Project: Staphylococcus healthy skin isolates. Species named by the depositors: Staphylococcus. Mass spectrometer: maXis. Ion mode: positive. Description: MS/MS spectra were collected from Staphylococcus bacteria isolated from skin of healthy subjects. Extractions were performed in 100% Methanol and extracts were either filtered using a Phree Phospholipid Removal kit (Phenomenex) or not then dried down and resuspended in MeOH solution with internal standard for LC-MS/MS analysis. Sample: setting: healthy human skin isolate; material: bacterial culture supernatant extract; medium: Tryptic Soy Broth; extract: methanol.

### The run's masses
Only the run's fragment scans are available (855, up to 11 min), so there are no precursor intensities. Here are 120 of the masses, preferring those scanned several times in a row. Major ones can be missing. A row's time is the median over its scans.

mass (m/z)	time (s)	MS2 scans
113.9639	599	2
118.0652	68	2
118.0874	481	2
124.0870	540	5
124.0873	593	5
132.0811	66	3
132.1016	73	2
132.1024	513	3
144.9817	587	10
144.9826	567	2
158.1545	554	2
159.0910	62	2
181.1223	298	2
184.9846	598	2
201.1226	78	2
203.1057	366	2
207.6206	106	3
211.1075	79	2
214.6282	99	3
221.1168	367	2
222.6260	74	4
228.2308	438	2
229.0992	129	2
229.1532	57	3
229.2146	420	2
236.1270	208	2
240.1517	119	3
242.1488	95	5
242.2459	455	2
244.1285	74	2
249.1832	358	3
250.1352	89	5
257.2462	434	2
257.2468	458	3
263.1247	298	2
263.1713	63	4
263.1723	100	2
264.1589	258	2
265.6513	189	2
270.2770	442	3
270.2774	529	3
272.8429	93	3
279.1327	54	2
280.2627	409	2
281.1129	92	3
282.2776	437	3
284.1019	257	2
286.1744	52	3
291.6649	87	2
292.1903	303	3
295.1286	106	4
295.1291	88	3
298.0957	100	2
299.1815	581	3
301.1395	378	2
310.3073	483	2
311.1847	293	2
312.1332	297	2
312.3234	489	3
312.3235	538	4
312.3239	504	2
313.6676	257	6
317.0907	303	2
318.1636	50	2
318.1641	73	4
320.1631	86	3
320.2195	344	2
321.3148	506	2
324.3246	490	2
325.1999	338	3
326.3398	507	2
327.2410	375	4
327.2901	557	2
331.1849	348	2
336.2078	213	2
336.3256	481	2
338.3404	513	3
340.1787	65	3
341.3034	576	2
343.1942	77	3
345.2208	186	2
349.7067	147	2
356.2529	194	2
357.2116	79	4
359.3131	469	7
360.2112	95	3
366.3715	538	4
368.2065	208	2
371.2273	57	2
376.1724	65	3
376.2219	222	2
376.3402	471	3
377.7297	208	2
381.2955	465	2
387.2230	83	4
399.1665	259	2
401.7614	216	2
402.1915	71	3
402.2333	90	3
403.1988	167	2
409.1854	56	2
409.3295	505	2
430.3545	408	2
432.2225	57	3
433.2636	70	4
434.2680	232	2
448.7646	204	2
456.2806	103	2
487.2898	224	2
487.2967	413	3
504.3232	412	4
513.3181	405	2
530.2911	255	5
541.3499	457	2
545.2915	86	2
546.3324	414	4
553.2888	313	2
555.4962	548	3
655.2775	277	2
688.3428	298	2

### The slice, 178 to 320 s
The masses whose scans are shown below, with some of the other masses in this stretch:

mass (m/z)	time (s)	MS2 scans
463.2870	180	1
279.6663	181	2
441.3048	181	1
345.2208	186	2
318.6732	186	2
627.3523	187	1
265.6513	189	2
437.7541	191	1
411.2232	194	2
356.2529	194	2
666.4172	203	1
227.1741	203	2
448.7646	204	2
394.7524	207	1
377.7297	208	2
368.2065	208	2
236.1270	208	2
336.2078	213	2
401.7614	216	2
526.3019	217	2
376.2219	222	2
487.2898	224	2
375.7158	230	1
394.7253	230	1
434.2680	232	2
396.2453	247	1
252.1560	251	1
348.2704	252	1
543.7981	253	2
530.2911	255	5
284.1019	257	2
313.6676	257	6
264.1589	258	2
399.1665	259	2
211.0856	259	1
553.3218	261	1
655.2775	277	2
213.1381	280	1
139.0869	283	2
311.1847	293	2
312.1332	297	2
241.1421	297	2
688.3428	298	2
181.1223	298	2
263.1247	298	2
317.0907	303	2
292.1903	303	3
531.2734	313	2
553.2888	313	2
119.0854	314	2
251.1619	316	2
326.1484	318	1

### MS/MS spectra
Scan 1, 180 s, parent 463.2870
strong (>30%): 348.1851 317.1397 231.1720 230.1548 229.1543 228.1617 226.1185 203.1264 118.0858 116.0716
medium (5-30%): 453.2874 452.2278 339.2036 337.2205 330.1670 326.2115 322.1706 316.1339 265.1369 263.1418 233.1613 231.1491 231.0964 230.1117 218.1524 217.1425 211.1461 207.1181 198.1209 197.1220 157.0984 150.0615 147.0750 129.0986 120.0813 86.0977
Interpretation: Tentative composition C22H40N4NaO5+. This ion alone may not settle the call. (p = 0.65).
Annotated peaks:
- 86.0977 = C5H12N+
- 116.0716 = C5H10NO2+
- 118.0858 = C5H12NO2+
- 120.0813 = C8H10N+
- 147.0750 = C5H11N2O3+
- 197.1220 = C5H17N4O4+
- 198.1209 = C7H17N3NaO2+
- 207.1181 = C16H15+
- 263.1418 = C19H19O+
- 322.1706 = C14H25N3NaO4+
- 330.1670 = C17H25NNaO4+
- 348.1851 = C16H27N3NaO4+

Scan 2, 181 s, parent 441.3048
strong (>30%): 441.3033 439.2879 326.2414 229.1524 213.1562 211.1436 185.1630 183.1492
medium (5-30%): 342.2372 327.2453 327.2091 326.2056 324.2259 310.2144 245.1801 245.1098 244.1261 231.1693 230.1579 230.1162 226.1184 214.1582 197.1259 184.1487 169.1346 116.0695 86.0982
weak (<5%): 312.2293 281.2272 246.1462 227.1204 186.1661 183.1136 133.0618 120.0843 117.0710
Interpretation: Likely formula C22H40N4O5 ([M+H]+, ion C22H41N4O5+). (p = 0.97).
Annotated peaks:
- 86.0982 = C5H12N+
- 116.0695 = C5H10NO2+
- 133.0618 = C4H9N2O3+
- 169.1346 = C9H17N2O+
- 183.1136 = C9H15N2O2+
- 183.1492 = C10H19N2O+
- 185.1630 = C10H21N2O+
- 211.1436 = C11H19N2O2+
- 226.1184 = C10H16N3O3+
- 229.1524 = C11H21N2O3+
- 230.1162 = C14H16NO2+
- 231.1693 = C11H23N2O3+
- 244.1261 = C10H18N3O4+
- 324.2259 = C17H30N3O3+
- 326.2056 = C16H28N3O4+
- 326.2414 = C17H32N3O3+
- 342.2372 = C17H32N3O4+ loss of C5H9NO
- 441.3033 = C22H41N4O5+ precursor

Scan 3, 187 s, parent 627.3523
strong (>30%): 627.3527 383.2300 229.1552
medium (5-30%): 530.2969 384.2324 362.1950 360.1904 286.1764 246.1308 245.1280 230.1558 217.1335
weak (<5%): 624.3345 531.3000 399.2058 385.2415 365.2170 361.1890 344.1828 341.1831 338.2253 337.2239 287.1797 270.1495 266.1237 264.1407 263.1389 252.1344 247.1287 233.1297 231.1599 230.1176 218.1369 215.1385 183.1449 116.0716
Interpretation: Tentatively Isoleucine, L-prolyl-phenylalanyl-prolylglycyl-prolyl-, CCC(C)C(NC(=O)C1CCCN1C(=O)CNC(=O)C1CCCN1C(=O)C(Cc1ccccc1)NC(=O)C1CCCN1)C(=O)O or a related isomer (C32H46N6O7, [M+H]+). (p = 0.69). Class: Polypeptides.
Annotated peaks:
- 215.1385 = C10H19N2O3+
- 217.1335 = C13H17N2O+
- 229.1552 = C11H21N2O3+
- 230.1176 = C14H16NO2+
- 245.1280 = C14H17N2O2+
- 252.1344 = C12H18N3O3+
- 263.1389 = C14H19N2O3+
- 270.1495 = C17H20NO2+
- 399.2058 = C21H27N4O4+
- 530.2969 = C27H40N5O6+ loss of C5H7NO
- 627.3527 = C32H47N6O7+ precursor

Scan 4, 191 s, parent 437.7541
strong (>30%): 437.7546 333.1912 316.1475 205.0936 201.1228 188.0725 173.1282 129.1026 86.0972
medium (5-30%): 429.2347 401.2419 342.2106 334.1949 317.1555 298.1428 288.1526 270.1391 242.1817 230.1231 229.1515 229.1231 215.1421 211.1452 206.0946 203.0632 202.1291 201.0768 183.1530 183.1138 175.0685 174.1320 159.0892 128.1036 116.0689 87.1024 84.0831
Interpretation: Fragments with one fitting formula: 116.0689 C5H10NO2+, 86.0972 C5H12N+. Commonly read as 86.0972 (leucine or isoleucine immonium), though other structures fit.

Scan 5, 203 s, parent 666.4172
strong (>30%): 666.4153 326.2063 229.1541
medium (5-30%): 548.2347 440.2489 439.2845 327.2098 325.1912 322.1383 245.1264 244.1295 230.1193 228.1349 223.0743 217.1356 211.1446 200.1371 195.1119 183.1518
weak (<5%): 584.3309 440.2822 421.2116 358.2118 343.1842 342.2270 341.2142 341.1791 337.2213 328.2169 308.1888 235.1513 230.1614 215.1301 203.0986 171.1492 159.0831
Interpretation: Likely formula C32H55N7O8 ([M+H]+, ion C32H56N7O8+). (p = 0.90). Class: Polypeptides.
Annotated peaks:
- 171.1492 = C9H19N2O+
- 195.1119 = C10H15N2O2+
- 211.1446 = C11H19N2O2+
- 215.1301 = C12H15N4+
- 217.1356 = C13H17N2O+
- 228.1349 = C10H18N3O3+
- 229.1541 = C11H21N2O3+
- 328.2169 = C11H30N5O6+
- 666.4153 = C32H56N7O8+ precursor

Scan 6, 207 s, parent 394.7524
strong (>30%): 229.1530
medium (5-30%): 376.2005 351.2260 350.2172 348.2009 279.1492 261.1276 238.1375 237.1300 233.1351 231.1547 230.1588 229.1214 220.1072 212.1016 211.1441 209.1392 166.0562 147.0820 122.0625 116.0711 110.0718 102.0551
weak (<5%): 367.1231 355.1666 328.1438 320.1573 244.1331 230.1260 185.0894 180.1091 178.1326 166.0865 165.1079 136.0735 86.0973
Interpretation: Fragments with one fitting formula: 116.0711 C5H10NO2+, 102.0551 C4H8NO2+.

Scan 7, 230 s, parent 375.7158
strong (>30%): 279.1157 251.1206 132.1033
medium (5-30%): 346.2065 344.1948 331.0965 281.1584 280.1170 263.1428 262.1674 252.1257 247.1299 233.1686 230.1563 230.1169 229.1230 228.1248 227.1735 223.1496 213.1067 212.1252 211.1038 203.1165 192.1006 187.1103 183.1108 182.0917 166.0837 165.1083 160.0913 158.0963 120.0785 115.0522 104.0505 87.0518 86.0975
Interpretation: Fragments with one fitting formula: 132.1033 C6H14NO2+, 86.0975 C5H12N+. Commonly read as 86.0975 (leucine or isoleucine immonium), though other structures fit.

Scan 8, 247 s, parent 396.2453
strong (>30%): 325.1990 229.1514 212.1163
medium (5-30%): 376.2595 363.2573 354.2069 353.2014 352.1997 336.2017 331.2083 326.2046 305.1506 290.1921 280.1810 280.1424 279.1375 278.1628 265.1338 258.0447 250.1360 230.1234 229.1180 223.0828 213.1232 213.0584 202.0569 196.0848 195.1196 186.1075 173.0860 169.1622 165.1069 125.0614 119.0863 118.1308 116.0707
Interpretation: Fragments with one fitting formula: 125.0614 C7H9O2+, 116.0707 C5H10NO2+.

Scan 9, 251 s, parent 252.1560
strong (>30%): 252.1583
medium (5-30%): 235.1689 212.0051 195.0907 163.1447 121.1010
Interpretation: The ion is C12H23NNaO3+. This ion alone may not settle the call.

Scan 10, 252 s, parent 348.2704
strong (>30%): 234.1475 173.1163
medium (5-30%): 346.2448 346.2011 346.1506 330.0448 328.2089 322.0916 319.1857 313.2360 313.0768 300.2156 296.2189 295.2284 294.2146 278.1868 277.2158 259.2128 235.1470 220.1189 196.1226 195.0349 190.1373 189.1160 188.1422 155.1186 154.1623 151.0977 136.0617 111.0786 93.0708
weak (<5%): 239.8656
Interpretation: Formula candidates: C18H38NO5+, score 0.22. Fragments with one fitting formula: 93.0708 C7H9+.

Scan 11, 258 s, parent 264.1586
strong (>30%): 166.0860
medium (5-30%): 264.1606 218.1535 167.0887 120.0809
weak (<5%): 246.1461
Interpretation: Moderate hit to Phe-C6:0, CCCCCC(=O)NC(Cc1ccccc1)C(=O)O; C15H21NO3 as [M+H]+. The formula is firmer than the structure.
Annotated peaks:
- 120.0809 = C8H10N+
- 166.0860 = C9H12NO2+ loss of C6H10O
- 218.1535 = C14H20NO+ loss of CH2O2
- 264.1606 = C15H22NO3+ precursor

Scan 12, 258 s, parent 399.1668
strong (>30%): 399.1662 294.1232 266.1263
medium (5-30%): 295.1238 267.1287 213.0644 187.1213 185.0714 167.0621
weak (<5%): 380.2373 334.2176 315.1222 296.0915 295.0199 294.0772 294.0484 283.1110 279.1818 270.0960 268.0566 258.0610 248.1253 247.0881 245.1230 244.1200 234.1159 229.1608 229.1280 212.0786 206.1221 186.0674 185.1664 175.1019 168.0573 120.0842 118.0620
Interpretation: Likely formula C20H22N4O5 ([M+H]+, ion C20H23N4O5+). (p = 0.92).
Structure candidates for C20H22N4O5 [M+H]+, most likely first:
- CC(C)C(NC(=O)c1cc2c(cn1)[nH]c1ccccc12)C(=O)NC(CO)C(=O)O (in silico), p=0.22
- something else, p=0.78
Annotated peaks:
- 167.0621 = C11H7N2+
- 185.0714 = C11H9N2O+
- 187.1213 = C12H15N2+
- 213.0644 = C12H9N2O2+
- 229.1608 = C16H21O+
- 266.1263 = C16H16N3O+
- 294.1232 = C17H16N3O2+
- 399.1662 = C20H23N4O5+ precursor

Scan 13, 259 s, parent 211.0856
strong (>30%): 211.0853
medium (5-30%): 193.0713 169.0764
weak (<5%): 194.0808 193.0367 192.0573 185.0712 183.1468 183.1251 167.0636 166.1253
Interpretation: [M+H]+, C13H10N2O, CC(=O)c1nccc2c1[nH]c1ccccc12, 1-acetyl beta carboline [level 2] No standard was run, so an isomer is possible. Compound class: Harmala alkaloids.
Annotated peaks:
- 169.0764 = C11H9N2+ loss of C2H2O
- 185.0712 = C11H9N2O+ loss of C2H2
- 211.0853 = C13H11N2O+ precursor

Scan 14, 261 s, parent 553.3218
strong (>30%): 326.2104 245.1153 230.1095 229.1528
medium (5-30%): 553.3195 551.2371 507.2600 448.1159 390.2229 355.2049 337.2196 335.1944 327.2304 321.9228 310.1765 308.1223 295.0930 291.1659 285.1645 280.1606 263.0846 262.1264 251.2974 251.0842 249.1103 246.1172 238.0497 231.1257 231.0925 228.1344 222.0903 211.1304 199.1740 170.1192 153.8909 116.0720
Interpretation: Formula candidates: C27H45N4O8+, score 0.14. Fragments with one fitting formula: 170.1192 C9H16NO2+, 116.0720 C5H10NO2+.

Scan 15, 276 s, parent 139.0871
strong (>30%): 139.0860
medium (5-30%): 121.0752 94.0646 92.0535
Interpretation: Likely formula C7H10N2O ([M+H]+, ion C7H11N2O+). (p = 0.92).
Structure candidates for C7H10N2O [M+H]+, most likely first:
- (4-amino-3-methyl-2-pyridinyl)methanol, Cc1c(N)ccnc1CO, p=0.08
- N-[(Z)-(1-methyl-2-pyridinylidene)methyl]hydroxylamine, CN1C=CC=CC1=CNO, p=0.04
- something else, p=0.88
Annotated peaks:
- 94.0646 = C6H8N+ loss of CH3NO
- 121.0752 = C7H9N2+ loss of H2O
- 139.0860 = C7H11N2O+ precursor

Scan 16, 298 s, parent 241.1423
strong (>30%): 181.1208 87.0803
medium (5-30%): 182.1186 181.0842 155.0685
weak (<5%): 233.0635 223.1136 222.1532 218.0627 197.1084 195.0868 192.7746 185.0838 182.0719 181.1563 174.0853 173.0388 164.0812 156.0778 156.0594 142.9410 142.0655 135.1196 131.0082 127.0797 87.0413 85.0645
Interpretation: The ion is C13H21O4+. This ion alone may not settle the call. (p = 0.96).
Annotated peaks:
- 87.0803 = C5H11O+
- 155.0685 = C8H11O3+ loss of C5H10O
- 181.0842 = C10H13O3+ loss of C3H8O
- 181.1208 = C11H17O2+ loss of C2H4O2

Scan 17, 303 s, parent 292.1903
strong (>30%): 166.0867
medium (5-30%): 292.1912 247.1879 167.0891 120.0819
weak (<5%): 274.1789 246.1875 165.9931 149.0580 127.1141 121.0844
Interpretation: [M+H]+ of C17H25NO3. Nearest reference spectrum Phe-C8:0, OC(=O)C(Cc1ccccc1)NC(=O)CCCCCCC; the fit is partial, so an isomer is as likely.
Annotated peaks:
- 120.0819 = C8H10N+
- 149.0580 = C9H9O2+
- 166.0867 = C9H12NO2+
- 246.1875 = C16H24NO+ loss of CH2O2
- 292.1912 = C17H26NO3+ precursor

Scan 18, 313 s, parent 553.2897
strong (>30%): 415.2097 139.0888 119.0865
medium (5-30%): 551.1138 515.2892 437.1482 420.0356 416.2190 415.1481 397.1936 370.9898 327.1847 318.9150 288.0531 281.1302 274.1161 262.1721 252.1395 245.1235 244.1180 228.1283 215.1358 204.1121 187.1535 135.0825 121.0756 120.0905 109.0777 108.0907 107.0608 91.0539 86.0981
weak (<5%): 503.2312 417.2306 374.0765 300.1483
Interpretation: Fragments with one fitting formula: 109.0777 C6H9N2+, 86.0981 C5H12N+.

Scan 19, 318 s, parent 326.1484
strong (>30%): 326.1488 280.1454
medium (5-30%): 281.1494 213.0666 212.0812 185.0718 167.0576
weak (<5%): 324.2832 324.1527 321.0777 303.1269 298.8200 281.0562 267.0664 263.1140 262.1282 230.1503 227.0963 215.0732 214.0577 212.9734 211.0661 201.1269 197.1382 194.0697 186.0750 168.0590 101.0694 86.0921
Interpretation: Likely formula C18H19N3O3 ([M+H]+, ion C18H20N3O3+). (p = 0.94).
Structure candidates for C18H19N3O3 [M+H]+, most likely first:
- CC(C)CC(NC(=O)c1cc2c(cn1)[nH]c1ccccc12)C(=O)O, p=0.51
- CCC(C)C(NC(=O)c1cc2c(cn1)[nH]c1ccccc12)C(=O)O, p=0.07
- something else, p=0.42
Annotated peaks:
- 185.0718 = C11H9N2O+
- 212.0812 = C12H10N3O+
- 213.0666 = C12H9N2O2+
- 280.1454 = C17H18N3O+ loss of CH2O2
- 326.1488 = C18H20N3O3+ precursor

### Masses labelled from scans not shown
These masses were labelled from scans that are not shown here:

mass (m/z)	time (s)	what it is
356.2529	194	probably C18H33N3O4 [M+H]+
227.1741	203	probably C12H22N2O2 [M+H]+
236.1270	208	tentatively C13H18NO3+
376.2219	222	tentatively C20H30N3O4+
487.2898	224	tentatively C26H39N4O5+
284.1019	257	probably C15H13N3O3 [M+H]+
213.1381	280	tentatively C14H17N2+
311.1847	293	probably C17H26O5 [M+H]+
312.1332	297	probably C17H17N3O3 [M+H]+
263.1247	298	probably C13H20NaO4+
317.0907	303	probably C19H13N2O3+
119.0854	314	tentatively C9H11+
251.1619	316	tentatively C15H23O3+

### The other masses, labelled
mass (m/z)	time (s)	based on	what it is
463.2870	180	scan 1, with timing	probably [M+Na]+ of the molecule that gives 441.3048 (C22H40N4O5)
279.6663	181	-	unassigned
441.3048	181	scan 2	probably C22H40N4O5 [M+H]+
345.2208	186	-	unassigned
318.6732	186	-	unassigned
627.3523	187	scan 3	tentatively Isoleucine, L-prolyl-phenylalanyl-prolylglycyl-prolyl- or an isomer, C32H46N6O7 [M+H]+
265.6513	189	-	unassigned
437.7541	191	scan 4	unassigned
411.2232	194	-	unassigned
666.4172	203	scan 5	probably C32H55N7O8 [M+H]+
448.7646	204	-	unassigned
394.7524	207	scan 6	unassigned
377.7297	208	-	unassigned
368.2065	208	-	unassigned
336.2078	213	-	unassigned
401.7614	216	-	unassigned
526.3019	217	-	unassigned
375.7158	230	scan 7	unassigned
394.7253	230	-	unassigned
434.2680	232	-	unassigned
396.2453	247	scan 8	unassigned
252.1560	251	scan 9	probably C12H23NNaO3+
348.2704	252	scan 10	unassigned
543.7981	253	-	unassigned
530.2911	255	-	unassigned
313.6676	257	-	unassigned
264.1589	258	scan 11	tentatively Phe-C6:0 or an isomer, C15H21NO3 [M+H]+
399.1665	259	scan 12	probably C20H22N4O5 [M+H]+
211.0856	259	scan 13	putatively 1-acetyl beta carboline, C13H10N2O [M+H]+
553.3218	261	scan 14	unassigned
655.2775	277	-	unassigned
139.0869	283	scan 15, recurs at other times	probably C7H10N2O [M+H]+ (perhaps background, or a peak's tail)
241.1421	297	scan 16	probably C13H21O4+
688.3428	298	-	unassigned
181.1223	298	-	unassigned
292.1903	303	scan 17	tentatively Phe-C8:0 or an isomer, C17H25NO3 [M+H]+
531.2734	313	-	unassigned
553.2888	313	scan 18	unassigned
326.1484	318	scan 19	probably C18H19N3O3 [M+H]+

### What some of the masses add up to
- At 181 s, 2 masses probably come from one molecule, C22H40N4O5: 441.3048 [M+H]+ and 463.2870 [M+Na]+.